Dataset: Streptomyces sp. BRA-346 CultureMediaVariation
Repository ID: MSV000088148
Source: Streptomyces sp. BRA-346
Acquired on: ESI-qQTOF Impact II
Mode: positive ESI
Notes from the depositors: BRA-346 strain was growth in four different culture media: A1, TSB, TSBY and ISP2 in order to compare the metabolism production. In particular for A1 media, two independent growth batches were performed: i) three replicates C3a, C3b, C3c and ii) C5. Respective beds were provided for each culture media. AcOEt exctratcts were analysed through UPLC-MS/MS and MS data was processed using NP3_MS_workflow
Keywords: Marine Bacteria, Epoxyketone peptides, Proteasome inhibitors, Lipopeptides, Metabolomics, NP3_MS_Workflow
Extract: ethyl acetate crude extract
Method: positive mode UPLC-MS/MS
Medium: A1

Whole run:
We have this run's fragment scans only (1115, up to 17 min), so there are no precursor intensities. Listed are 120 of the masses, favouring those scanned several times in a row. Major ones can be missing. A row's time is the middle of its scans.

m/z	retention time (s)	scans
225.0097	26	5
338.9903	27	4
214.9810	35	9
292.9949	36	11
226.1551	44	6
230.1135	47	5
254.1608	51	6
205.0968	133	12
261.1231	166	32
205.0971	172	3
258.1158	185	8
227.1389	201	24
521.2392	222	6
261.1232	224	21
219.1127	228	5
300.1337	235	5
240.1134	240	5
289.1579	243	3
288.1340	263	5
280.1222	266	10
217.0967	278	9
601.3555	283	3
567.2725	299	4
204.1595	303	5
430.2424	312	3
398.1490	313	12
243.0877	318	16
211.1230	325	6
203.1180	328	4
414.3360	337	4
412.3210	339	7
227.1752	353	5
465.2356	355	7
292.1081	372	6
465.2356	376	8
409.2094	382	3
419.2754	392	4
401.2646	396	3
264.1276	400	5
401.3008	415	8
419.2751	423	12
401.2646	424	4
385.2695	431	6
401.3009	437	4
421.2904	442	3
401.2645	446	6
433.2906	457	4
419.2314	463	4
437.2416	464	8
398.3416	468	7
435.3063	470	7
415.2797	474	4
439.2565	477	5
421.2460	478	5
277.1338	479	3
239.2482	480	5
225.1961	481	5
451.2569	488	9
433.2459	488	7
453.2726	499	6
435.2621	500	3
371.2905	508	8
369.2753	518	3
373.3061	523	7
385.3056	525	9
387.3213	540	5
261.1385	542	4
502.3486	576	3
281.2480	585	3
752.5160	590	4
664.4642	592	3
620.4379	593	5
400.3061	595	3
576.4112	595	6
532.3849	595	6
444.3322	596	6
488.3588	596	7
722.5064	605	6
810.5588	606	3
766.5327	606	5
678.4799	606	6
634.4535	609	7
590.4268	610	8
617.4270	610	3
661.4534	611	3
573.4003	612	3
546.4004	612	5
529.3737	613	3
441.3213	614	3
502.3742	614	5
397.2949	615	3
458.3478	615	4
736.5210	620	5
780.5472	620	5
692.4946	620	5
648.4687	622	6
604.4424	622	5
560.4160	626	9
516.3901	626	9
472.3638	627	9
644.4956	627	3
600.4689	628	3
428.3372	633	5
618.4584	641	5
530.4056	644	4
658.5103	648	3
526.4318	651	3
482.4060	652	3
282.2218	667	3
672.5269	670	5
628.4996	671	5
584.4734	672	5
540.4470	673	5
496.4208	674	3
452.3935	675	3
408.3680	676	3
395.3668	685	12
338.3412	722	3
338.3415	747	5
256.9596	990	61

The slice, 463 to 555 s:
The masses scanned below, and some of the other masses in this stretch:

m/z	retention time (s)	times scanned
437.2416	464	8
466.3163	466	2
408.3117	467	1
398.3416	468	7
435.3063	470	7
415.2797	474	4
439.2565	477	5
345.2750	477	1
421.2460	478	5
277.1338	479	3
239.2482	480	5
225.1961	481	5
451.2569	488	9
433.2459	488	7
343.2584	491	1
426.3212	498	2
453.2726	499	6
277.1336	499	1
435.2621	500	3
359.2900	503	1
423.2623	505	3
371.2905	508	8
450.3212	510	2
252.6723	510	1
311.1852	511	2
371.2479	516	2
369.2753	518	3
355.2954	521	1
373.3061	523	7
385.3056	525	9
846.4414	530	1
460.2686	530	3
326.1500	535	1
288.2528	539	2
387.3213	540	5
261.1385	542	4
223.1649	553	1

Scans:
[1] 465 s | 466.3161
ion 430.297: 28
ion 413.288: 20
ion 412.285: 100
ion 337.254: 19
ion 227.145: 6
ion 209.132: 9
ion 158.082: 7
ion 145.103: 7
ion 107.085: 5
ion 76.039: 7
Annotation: glycocholic acid, C26H43NO6, [M+H]+, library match (level 2). SMILES CC(CCC(=O)NCC(=O)O)C1CCC2C3C(O)CC4CC(O)CCC4(C)C3CC(O)C12C. Compound class: Lipids and lipid-like molecules > Steroids and steroid derivatives.
Peak formulas, by exact mass:
  m/z 430.297 C26H40NO4+ (loss of 2 H2O)
  m/z 412.285 C26H38NO3+ (loss of 3 H2O)
  m/z 337.254 C24H33O+
  m/z 209.132 C16H17+
  m/z 158.082 C7H12NO3+
  m/z 107.085 C8H11+
  m/z 76.039 C2H6NO2+

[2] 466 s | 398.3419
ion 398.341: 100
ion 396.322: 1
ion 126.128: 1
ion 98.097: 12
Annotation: Ion formula C27H44NO+; adduct and structure open. Estimated probability 0.98. Class: Steroids and steroid derivatives.
Peak formulas, by exact mass:
  m/z 398.341 precursor
  m/z 126.128 C8H16N+
  m/z 98.097 C6H12N+

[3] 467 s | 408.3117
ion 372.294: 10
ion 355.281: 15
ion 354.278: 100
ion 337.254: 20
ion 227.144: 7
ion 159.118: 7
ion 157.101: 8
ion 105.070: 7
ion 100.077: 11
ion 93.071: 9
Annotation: Candidate ion formulas, none certain: C24H42NO4+ 0.63. Under C24H42NO4+: fragments: 354.278 C24H36NO+, 337.254 C24H33O+, 159.118 C12H15+, 157.101 C12H13+, 105.070 C8H9+, 100.077 C5H10NO+.

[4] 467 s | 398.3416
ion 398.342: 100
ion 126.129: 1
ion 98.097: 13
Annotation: Tentatively Solanidine, CC1CCC2C(C)C3C(CC4C5CC=C6CC(O)CCC6(C)C5CCC43C)N2C1 (C27H43NO, [M+H]+). Estimated probability 0.56. Class: Steroids and steroid derivatives.
Peak formulas, by exact mass:
  m/z 398.342 precursor
  m/z 126.129 C8H16N+
  m/z 98.097 C6H12N+
Structure candidates for C27H43NO [M+H]+, most likely first:
  0.56 Solanidine, CC1CCC2C(C)C3C(CC4C5CC=C6CC(O)CCC6(C)C5CCC43C)N2C1
  0.05 CC1=C2CC3C(CC=C4CC(O)CCC43C)C2CCC1C(C)C1CCC(C)CN1
  0.39 other

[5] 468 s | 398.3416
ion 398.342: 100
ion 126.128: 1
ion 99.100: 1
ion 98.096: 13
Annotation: Tentatively Solanidine, CC1CCC2C(C)C3C(CC4C5CC=C6CC(O)CCC6(C)C5CCC43C)N2C1 (C27H43NO, [M+H]+). Estimated probability 0.56. Class: Steroids and steroid derivatives.
Peak formulas, by exact mass:
  m/z 398.342 precursor
  m/z 126.128 C8H16N+
  m/z 98.096 C6H12N+
Structure candidates for C27H43NO [M+H]+, most likely first:
  0.56 Solanidine, CC1CCC2C(C)C3C(CC4C5CC=C6CC(O)CCC6(C)C5CCC43C)N2C1
  0.05 CC1=C2CC3C(CC=C4CC(O)CCC43C)C2CCC1C(C)C1CCC(C)CN1
  0.39 other

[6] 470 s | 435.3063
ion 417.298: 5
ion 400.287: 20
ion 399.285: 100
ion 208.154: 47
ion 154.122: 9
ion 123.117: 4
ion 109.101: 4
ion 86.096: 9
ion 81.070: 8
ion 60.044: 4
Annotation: Ion C21H43N2O7+, likely [M+H]+ of C21H42N2O7; structure open. Estimated probability 0.84.
Peak formulas, by exact mass:
  m/z 417.298 C21H41N2O6+ (loss of H2O)
  m/z 399.285 C21H39N2O5+ (loss of 2 H2O)
  m/z 208.154 C9H22NO4+
  m/z 154.122 C9H16NO+
  m/z 123.117 C9H15+
  m/z 109.101 C8H13+
  m/z 86.096 C5H12N+
  m/z 81.070 C6H9+

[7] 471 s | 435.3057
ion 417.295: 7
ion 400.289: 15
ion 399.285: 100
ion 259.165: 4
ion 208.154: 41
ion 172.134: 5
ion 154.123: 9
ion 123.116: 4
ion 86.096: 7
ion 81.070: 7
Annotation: Ion C21H43N2O7+, likely [M+H]+ of C21H42N2O7; structure open. Estimated probability 0.84.
Peak formulas, by exact mass:
  m/z 417.295 C21H41N2O6+ (loss of H2O)
  m/z 399.285 C21H39N2O5+ (loss of 2 H2O)
  m/z 259.165 C12H23N2O4+
  m/z 208.154 C9H22NO4+
  m/z 172.134 C9H18NO2+
  m/z 154.123 C9H16NO+
  m/z 123.116 C9H15+
  m/z 86.096 C5H12N+
  m/z 81.070 C6H9+

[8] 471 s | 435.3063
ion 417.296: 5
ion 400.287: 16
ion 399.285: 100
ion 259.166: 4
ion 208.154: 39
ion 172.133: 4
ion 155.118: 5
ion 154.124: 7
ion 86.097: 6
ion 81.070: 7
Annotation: Ion C21H43N2O7+, likely [M+H]+ of C21H42N2O7; structure open. Estimated probability 0.84.
Peak formulas, by exact mass:
  m/z 417.296 C21H41N2O6+ (loss of H2O)
  m/z 399.285 C21H39N2O5+ (loss of 2 H2O)
  m/z 208.154 C9H22NO4+
  m/z 172.133 C9H18NO2+
  m/z 155.118 C8H15N2O+
  m/z 86.097 C5H12N+
  m/z 81.070 C6H9+

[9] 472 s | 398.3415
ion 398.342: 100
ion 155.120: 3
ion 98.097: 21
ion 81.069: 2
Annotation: Ion formula C27H44NO+; adduct and structure open. Estimated probability 0.97. Class: Steroids and steroid derivatives.
Peak formulas, by exact mass:
  m/z 398.342 precursor
  m/z 98.097 C6H12N+
Structure candidates for C27H43NO [M+H]+, most likely first:
  0.21 CC1=C2CC3C(CCC4CCCCC43C)C2CCC2(C1)CC1NCC(C)CC1O2
  0.05 Veralinine, CC1CCC(C(C)C2(C)CCC3C2=CCC2C3CC=C3CC(O)CCC32C)NC1
  0.74 other

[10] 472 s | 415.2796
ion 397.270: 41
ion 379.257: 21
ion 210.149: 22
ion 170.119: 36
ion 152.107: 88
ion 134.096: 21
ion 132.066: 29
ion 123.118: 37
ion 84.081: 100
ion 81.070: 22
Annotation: Ion C21H39N2O6+, likely [M+H]+ of C21H38N2O6; structure open. Estimated probability 0.99. Class: Carboxylic acids and derivatives.
Peak formulas, by exact mass:
  m/z 397.270 C21H37N2O5+ (loss of H2O)
  m/z 210.149 C12H20NO2+
  m/z 152.107 C9H14NO+
  m/z 134.096 C9H12N+
  m/z 132.066 C5H10NO3+
  m/z 123.118 C9H15+
  m/z 84.081 C5H10N+
  m/z 81.070 C6H9+
Structure candidates for C21H38N2O6 [M+H]+, most likely first:
  0.18 C=C(C)CC(NC(=O)C(CO)NC(=O)CCCCCC(C)C)C(O)C1(CO)CO1 (in silico)
  0.82 other

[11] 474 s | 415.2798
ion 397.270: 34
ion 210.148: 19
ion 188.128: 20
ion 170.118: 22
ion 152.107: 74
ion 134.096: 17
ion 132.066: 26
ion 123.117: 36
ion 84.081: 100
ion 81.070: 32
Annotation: Ion C21H39N2O6+, likely [M+H]+ of C21H38N2O6; structure open. Estimated probability 0.98. Class: Carboxylic acids and derivatives.
Peak formulas, by exact mass:
  m/z 397.270 C21H37N2O5+ (loss of H2O)
  m/z 210.148 C12H20NO2+
  m/z 188.128 C9H18NO3+
  m/z 170.118 C9H16NO2+
  m/z 152.107 C9H14NO+
  m/z 134.096 C9H12N+
  m/z 132.066 C5H10NO3+
  m/z 123.117 C9H15+
  m/z 84.081 C5H10N+
  m/z 81.070 C6H9+
Structure candidates for C21H38N2O6 [M+H]+, most likely first:
  0.18 C=C(C)CC(NC(=O)C(CO)NC(=O)CCCCCC(C)C)C(O)C1(CO)CO1 (in silico)
  0.82 other

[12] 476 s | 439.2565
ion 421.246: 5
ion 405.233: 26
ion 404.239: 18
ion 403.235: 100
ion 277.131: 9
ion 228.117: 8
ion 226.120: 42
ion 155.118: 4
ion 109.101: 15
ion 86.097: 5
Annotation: Mass differences fit 2 H2O to 403.235. Low-mass fragments fit 109.101 C8H13+.

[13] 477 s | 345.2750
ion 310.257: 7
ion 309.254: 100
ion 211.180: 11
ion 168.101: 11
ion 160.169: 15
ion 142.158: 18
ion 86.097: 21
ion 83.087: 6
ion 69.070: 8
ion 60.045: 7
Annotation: Best ion formula, uncertain: C18H37N2O4+. Estimated probability 0.66.
Peak formulas, by exact mass:
  m/z 309.254 C18H33N2O2+ (loss of 2 H2O)
  m/z 211.180 C12H23N2O+
  m/z 168.101 C9H14NO2+
  m/z 160.169 C9H22NO+
  m/z 142.158 C9H20N+
  m/z 86.097 C5H12N+
  m/z 69.070 C5H9+

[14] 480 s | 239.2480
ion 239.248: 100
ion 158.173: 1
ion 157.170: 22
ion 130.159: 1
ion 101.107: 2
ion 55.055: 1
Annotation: Ion C15H31N2+, likely [M+H]+ of C15H30N2; structure open. Estimated probability 0.87. Class: Organonitrogen compounds.
Peak formulas, by exact mass:
  m/z 239.248 precursor
  m/z 157.170 C9H21N2+ (loss of C6H10)
  m/z 130.159 C8H20N+
  m/z 101.107 C5H13N2+
  m/z 55.055 C4H7+
Structure candidates for C15H30N2 [M+H]+, most likely first:
  0.18 CCCCN(C=NC1CCCCC1)CCCC (in silico)
  0.82 other

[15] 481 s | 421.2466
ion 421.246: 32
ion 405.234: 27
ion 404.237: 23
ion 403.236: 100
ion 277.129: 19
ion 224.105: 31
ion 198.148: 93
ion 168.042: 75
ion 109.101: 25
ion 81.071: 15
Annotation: Mass differences fit H2O to 403.236. Low-mass fragments fit 109.101 C8H13+, 81.071 C6H9+.

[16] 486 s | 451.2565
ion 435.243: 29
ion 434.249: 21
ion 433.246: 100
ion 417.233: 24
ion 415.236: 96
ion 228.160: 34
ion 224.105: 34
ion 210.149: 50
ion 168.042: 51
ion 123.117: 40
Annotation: Mass differences fit H2O to 433.246, 2 H2O to 415.236. Low-mass fragments fit 123.117 C9H15+.

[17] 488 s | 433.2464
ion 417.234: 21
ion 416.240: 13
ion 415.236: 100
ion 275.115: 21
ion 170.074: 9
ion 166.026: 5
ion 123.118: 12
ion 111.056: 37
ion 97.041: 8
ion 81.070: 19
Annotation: Mass differences fit H2O to 415.236. Low-mass fragments fit 111.056 C5H7N2O+, 81.070 C6H9+.

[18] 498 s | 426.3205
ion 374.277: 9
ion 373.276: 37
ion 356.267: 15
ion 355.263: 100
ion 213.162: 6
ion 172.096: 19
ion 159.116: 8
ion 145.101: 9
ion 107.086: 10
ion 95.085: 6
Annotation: Best ion formula, uncertain: C24H44NO5+. This spectrum alone may not be enough to confirm it. Estimated probability 0.56.
Peak formulas, by exact mass:
  m/z 355.263 C24H35O2+
  m/z 172.096 C8H14NO3+
  m/z 159.116 C12H15+
  m/z 145.101 C11H13+
  m/z 107.086 C8H11+
  m/z 95.085 C7H11+

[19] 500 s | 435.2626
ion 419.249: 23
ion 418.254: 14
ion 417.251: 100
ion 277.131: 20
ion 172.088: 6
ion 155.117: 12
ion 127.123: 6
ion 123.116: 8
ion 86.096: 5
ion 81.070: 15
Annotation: Low-mass fragments fit 127.123 C7H15N2+, 123.116 C9H15+, 81.070 C6H9+. Candidate ion formulas, none certain: C20H40N2O6P+ 0.19.

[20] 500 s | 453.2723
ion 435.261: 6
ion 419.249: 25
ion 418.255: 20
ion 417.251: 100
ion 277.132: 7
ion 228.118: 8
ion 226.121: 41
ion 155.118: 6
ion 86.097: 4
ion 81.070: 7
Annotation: Mass differences fit 2 H2O to 417.251. Low-mass fragments fit 155.118 C8H15N2O+, 81.070 C6H9+.

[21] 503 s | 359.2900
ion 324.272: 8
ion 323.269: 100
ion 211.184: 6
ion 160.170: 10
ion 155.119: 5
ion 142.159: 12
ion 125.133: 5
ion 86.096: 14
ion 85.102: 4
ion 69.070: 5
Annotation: Best ion formula, uncertain: C19H39N2O4+. Estimated probability 0.55.
Peak formulas, by exact mass:
  m/z 323.269 C19H35N2O2+ (loss of 2 H2O)
  m/z 160.170 C9H22NO+
  m/z 155.119 C8H15N2O+
  m/z 142.159 C9H20N+
  m/z 125.133 C9H17+
  m/z 86.096 C5H12N+
  m/z 85.102 C6H13+
  m/z 69.070 C5H9+
Structure candidates for C19H38N2O4 [M+H]+, most likely first:
  0.13 CC(C)C(NC(=O)C(C)(C)C(=O)NC(C(C)C)C(C)(C)O)C(C)(C)O
  0.87 other

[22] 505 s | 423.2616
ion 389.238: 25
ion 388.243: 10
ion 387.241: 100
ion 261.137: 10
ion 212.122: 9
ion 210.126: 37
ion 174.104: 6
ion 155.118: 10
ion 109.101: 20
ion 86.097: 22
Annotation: Mass differences fit 2 H2O to 387.241. Low-mass fragments fit 155.118 C8H15N2O+, 109.101 C8H13+, 86.097 C5H12N+.

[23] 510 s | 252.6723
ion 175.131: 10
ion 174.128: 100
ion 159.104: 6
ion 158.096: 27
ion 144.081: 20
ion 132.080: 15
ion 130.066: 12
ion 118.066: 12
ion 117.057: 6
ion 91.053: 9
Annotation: Unassigned.

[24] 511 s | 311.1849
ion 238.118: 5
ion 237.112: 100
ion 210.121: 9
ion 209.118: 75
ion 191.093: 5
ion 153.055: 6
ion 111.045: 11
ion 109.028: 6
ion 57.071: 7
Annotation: Ion C17H27O5+, likely [M+H]+ of C17H26O5; structure open. Estimated probability 0.81.
Peak formulas, by exact mass:
  m/z 237.112 C13H17O4+ (loss of C4H10O)
  m/z 209.118 C12H17O3+
  m/z 153.055 C8H9O3+
  m/z 111.045 C6H7O2+
  m/z 109.028 C6H5O2+

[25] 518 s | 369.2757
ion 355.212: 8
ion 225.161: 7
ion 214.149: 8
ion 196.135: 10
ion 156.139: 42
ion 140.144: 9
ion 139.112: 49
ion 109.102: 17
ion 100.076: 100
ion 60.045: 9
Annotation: Ion formula C20H37N2O4+; adduct and structure open. Estimated probability 0.97.
Peak formulas, by exact mass:
  m/z 225.161 C12H21N2O2+
  m/z 156.139 C9H18NO+
  m/z 140.144 C9H18N+
  m/z 139.112 C9H15O+
  m/z 100.076 C5H10NO+
  m/z 60.045 C2H6NO+

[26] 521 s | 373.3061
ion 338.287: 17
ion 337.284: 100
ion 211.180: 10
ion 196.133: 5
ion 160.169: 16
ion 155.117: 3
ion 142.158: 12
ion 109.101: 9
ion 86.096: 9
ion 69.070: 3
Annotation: Ion C20H41N2O4+, likely [M+H]+ of C20H40N2O4; structure open. Estimated probability 0.97. Class: Carboxylic acids and derivatives.
Peak formulas, by exact mass:
  m/z 337.284 C20H37N2O2+ (loss of 2 H2O)
  m/z 211.180 C12H23N2O+
  m/z 196.133 C11H18NO2+
  m/z 160.169 C9H22NO+
  m/z 142.158 C9H20N+
  m/z 109.101 C8H13+
  m/z 86.096 C5H12N+
Structure candidates for C20H40N2O4 [M+H]+, most likely first:
  0.15 CC(C)CCCCC(=O)NC(CO)C(=O)NC(CC(C)C)C(O)C(C)C (in silico)
  0.85 other

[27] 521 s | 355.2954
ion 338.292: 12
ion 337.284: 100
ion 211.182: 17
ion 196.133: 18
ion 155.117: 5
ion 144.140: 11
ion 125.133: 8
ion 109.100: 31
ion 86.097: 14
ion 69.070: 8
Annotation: Appears at about the same time as scan 26, and the two masses fit one molecule, C20H40N2O4, as [M+H]+ there and [M+H-H2O]+ here. That would make the ion C20H39N2O3+.
Peak formulas, by exact mass:
  m/z 337.284 C20H37N2O2+ (loss of H2O)
  m/z 196.133 C11H18NO2+
  m/z 155.117 C8H15N2O+
  m/z 125.133 C9H17+
  m/z 109.100 C8H13+
  m/z 86.097 C5H12N+
  m/z 69.070 C5H9+

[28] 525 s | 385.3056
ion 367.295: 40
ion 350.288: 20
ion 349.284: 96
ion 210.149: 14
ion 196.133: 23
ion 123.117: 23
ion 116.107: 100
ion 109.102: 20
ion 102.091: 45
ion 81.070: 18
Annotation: Ion C21H41N2O4+, likely [M+H]+ of C21H40N2O4; structure open. Estimated probability 0.86. Class: Carboxylic acids and derivatives.
Peak formulas, by exact mass:
  m/z 367.295 C21H39N2O3+ (loss of H2O)
  m/z 349.284 C21H37N2O2+ (loss of 2 H2O)
  m/z 210.149 C12H20NO2+
  m/z 196.133 C11H18NO2+
  m/z 123.117 C9H15+
  m/z 116.107 C6H14NO+
  m/z 109.102 C8H13+
  m/z 102.091 C5H12NO+
  m/z 81.070 C6H9+

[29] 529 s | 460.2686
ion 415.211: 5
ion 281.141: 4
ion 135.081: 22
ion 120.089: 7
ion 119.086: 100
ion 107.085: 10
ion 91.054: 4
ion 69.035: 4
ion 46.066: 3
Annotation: Candidate ion formulas, none certain: C26H38NO6+ 0.68. Under C26H38NO6+: fragment formulas: 415.211 C24H31O6+, 135.081 C9H11O+, 119.086 C9H11+, 107.085 C8H11+. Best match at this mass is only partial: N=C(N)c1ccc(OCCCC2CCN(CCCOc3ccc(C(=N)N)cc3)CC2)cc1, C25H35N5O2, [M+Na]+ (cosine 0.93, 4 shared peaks).

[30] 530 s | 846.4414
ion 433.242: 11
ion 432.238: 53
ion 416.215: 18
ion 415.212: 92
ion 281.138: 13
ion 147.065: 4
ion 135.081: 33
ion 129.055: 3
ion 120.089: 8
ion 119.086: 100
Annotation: Low-mass fragments fit 135.081 C9H11O+, 119.086 C9H11+.

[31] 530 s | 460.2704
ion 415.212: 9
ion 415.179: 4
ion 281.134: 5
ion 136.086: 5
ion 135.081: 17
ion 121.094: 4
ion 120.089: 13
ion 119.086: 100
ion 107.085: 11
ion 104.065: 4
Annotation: Low-mass fragments fit 135.081 C9H11O+, 119.086 C9H11+, 107.085 C8H11+. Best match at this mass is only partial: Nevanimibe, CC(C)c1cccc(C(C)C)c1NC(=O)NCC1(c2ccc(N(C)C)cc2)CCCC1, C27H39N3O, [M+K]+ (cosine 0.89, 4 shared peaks).

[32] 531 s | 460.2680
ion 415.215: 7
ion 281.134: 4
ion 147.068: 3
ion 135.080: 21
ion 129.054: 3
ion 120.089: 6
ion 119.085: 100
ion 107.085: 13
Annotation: Low-mass fragments fit 119.085 C9H11+, 107.085 C8H11+. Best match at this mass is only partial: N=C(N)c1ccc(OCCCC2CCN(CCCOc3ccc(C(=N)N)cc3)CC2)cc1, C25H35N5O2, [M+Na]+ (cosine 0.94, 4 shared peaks).

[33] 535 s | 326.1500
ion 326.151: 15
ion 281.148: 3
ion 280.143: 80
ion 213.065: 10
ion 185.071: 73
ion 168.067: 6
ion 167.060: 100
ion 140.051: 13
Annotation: Ion C18H20N3O3+, likely [M+H]+ of C18H19N3O3; structure open. Estimated probability 1.00.
Peak formulas, by exact mass:
  m/z 326.151 precursor
  m/z 213.065 C12H9N2O2+
  m/z 185.071 C11H9N2O+
  m/z 167.060 C11H7N2+
Structure candidates for C18H19N3O3 [M+H]+, most likely first:
  0.12 CCC(C)C(NC(=O)c1cc2c(cn1)[nH]c1ccccc12)C(=O)O
  0.09 CCC(C)C(NC(=O)c1nccc2c1[nH]c1ccccc12)C(=O)O (in silico)
  0.05 CC(C)CC(NC(=O)c1cc2c(cn1)[nH]c1ccccc12)C(=O)O
  0.74 other

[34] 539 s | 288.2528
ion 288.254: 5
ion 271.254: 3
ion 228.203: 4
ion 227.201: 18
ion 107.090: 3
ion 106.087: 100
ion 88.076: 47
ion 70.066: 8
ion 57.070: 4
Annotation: Lauryl diethanolamide, CCCCCCCCCCCC(=O)N(CCO)CCO or a close isomer (C16H33NO3, [M+H]+). Estimated probability 0.99. Class: Fatty Acyls.
Peak formulas, by exact mass:
  m/z 288.254 precursor
  m/z 227.201 C14H27O2+ (loss of C2H7NO)
  m/z 106.087 C4H12NO2+
  m/z 88.076 C4H10NO+
  m/z 70.066 C4H8N+
  m/z 57.070 C4H9+
Structure candidates for C16H33NO3 [M+H]+, most likely first:
  0.16 Lauryl diethanolamide, CCCCCCCCCCCC(=O)N(CCO)CCO
  0.84 other

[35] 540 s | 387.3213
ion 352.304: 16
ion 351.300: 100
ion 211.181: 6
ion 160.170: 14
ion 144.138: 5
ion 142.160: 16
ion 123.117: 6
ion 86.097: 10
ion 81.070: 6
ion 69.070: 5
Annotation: Ion C21H43N2O4+, likely [M+H]+ of C21H42N2O4; structure open. Estimated probability 0.91. Class: Carboxylic acids and derivatives.
Peak formulas, by exact mass:
  m/z 351.300 C21H39N2O2+ (loss of 2 H2O)
  m/z 211.181 C12H23N2O+
  m/z 160.170 C9H22NO+
  m/z 144.138 C8H18NO+
  m/z 142.160 C9H20N+
  m/z 123.117 C9H15+
  m/z 86.097 C5H12N+
  m/z 81.070 C6H9+
  m/z 69.070 C5H9+

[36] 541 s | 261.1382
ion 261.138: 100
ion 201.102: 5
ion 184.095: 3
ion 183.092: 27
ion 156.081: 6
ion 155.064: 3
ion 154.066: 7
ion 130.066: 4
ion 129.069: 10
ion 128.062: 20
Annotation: Tentatively 2,5-dibenzylpyrazine, c1ccc(Cc2cnc(Cc3ccccc3)cn2)cc1 or a related isomer (C18H16N2, [M+H]+). Estimated probability 0.58.
Peak formulas, by exact mass:
  m/z 261.138 precursor
  m/z 183.092 C12H11N2+ (loss of C6H6)
  m/z 156.081 C11H10N+
  m/z 154.066 C11H8N+
  m/z 129.069 C10H9+
  m/z 128.062 C10H8+•
Structure candidates for C18H16N2 [M+H]+, most likely first:
  0.37 2,5-dibenzylpyrazine, c1ccc(Cc2cnc(Cc3ccccc3)cn2)cc1
  0.04 4,6-dibenzylpyrimidine, c1ccc(Cc2cc(Cc3ccccc3)ncn2)cc1
  0.59 other

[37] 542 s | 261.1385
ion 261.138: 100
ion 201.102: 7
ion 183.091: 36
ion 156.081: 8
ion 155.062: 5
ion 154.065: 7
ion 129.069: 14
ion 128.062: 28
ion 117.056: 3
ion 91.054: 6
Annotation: Tentatively 2,5-dibenzylpyrazine, c1ccc(Cc2cnc(Cc3ccccc3)cn2)cc1 or a related isomer (C18H16N2, [M+H]+). Estimated probability 0.58.
Peak formulas, by exact mass:
  m/z 261.138 precursor
  m/z 183.091 C12H11N2+ (loss of C6H6)
  m/z 156.081 C11H10N+
  m/z 154.065 C11H8N+
  m/z 129.069 C10H9+
  m/z 128.062 C10H8+•
  m/z 91.054 C7H7+
Structure candidates for C18H16N2 [M+H]+, most likely first:
  0.37 2,5-dibenzylpyrazine, c1ccc(Cc2cnc(Cc3ccccc3)cn2)cc1
  0.04 4,6-dibenzylpyrimidine, c1ccc(Cc2cc(Cc3ccccc3)ncn2)cc1
  0.59 other

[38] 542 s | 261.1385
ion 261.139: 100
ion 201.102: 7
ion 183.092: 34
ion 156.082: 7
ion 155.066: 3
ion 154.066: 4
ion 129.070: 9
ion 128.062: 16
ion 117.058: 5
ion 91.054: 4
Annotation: Tentatively 2,5-dibenzylpyrazine, c1ccc(Cc2cnc(Cc3ccccc3)cn2)cc1 or a related isomer (C18H16N2, [M+H]+). Estimated probability 0.58.
Peak formulas, by exact mass:
  m/z 261.139 precursor
  m/z 183.092 C12H11N2+ (loss of C6H6)
  m/z 156.082 C11H10N+
  m/z 154.066 C11H8N+
  m/z 129.070 C10H9+
  m/z 128.062 C10H8+•
  m/z 117.058 C8H7N+•
  m/z 91.054 C7H7+
Structure candidates for C18H16N2 [M+H]+, most likely first:
  0.37 2,5-dibenzylpyrazine, c1ccc(Cc2cnc(Cc3ccccc3)cn2)cc1
  0.04 4,6-dibenzylpyrimidine, c1ccc(Cc2cc(Cc3ccccc3)ncn2)cc1
  0.59 other

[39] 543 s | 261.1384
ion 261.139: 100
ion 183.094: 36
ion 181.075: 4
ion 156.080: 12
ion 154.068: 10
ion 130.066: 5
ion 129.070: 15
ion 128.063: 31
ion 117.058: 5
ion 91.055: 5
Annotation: Ion formula C18H17N2+; adduct and structure open. This scan alone may not settle the call.

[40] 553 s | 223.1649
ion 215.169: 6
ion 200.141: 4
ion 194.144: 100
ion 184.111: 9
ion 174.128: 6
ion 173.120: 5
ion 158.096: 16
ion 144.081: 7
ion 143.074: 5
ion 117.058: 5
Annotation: No annotation.

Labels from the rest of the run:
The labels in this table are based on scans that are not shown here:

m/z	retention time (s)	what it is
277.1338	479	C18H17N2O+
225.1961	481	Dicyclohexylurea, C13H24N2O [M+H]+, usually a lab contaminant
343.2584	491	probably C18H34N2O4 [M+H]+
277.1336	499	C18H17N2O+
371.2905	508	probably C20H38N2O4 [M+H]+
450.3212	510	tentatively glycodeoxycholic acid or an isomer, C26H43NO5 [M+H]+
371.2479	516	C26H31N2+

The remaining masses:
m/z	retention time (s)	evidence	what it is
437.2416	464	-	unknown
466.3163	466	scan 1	putatively glycocholic acid, C26H43NO6 [M+H]+
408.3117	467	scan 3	unknown
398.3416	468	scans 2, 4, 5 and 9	tentatively Solanidine, C27H43NO [M+H]+
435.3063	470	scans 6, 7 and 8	probably C21H42N2O7 [M+H]+
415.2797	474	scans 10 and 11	probably C21H38N2O6 [M+H]+
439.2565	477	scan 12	unknown
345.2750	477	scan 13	tentatively C18H37N2O4+
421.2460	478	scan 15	unknown
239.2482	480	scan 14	probably C15H30N2 [M+H]+
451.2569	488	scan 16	unknown
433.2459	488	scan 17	unknown
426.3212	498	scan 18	tentatively C24H44NO5+
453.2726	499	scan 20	unknown
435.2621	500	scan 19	unknown
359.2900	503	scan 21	tentatively C19H39N2O4+
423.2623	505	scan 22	unknown
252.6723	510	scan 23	unknown
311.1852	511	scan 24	probably C17H26O5 [M+H]+
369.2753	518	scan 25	C20H37N2O4+
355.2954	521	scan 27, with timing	probably [M+H-H2O]+ of the molecule that gives 373.3061 (C20H40N2O4)
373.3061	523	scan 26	probably C20H40N2O4 [M+H]+
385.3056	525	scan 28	probably C21H40N2O4 [M+H]+
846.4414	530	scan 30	unknown
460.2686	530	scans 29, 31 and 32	unknown
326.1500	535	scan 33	probably C18H19N3O3 [M+H]+
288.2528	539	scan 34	Lauryl diethanolamide or an isomer, C16H33NO3 [M+H]+, usually a lab contaminant
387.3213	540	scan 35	probably C21H42N2O4 [M+H]+
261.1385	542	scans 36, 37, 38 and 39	tentatively 2,5-dibenzylpyrazine or an isomer, C18H16N2 [M+H]+
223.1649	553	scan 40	unknown

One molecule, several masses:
- At 523 s, 2 masses probably come from one molecule, C20H40N2O4: 373.3061 [M+H]+ and 355.2954 [M+H-H2O]+.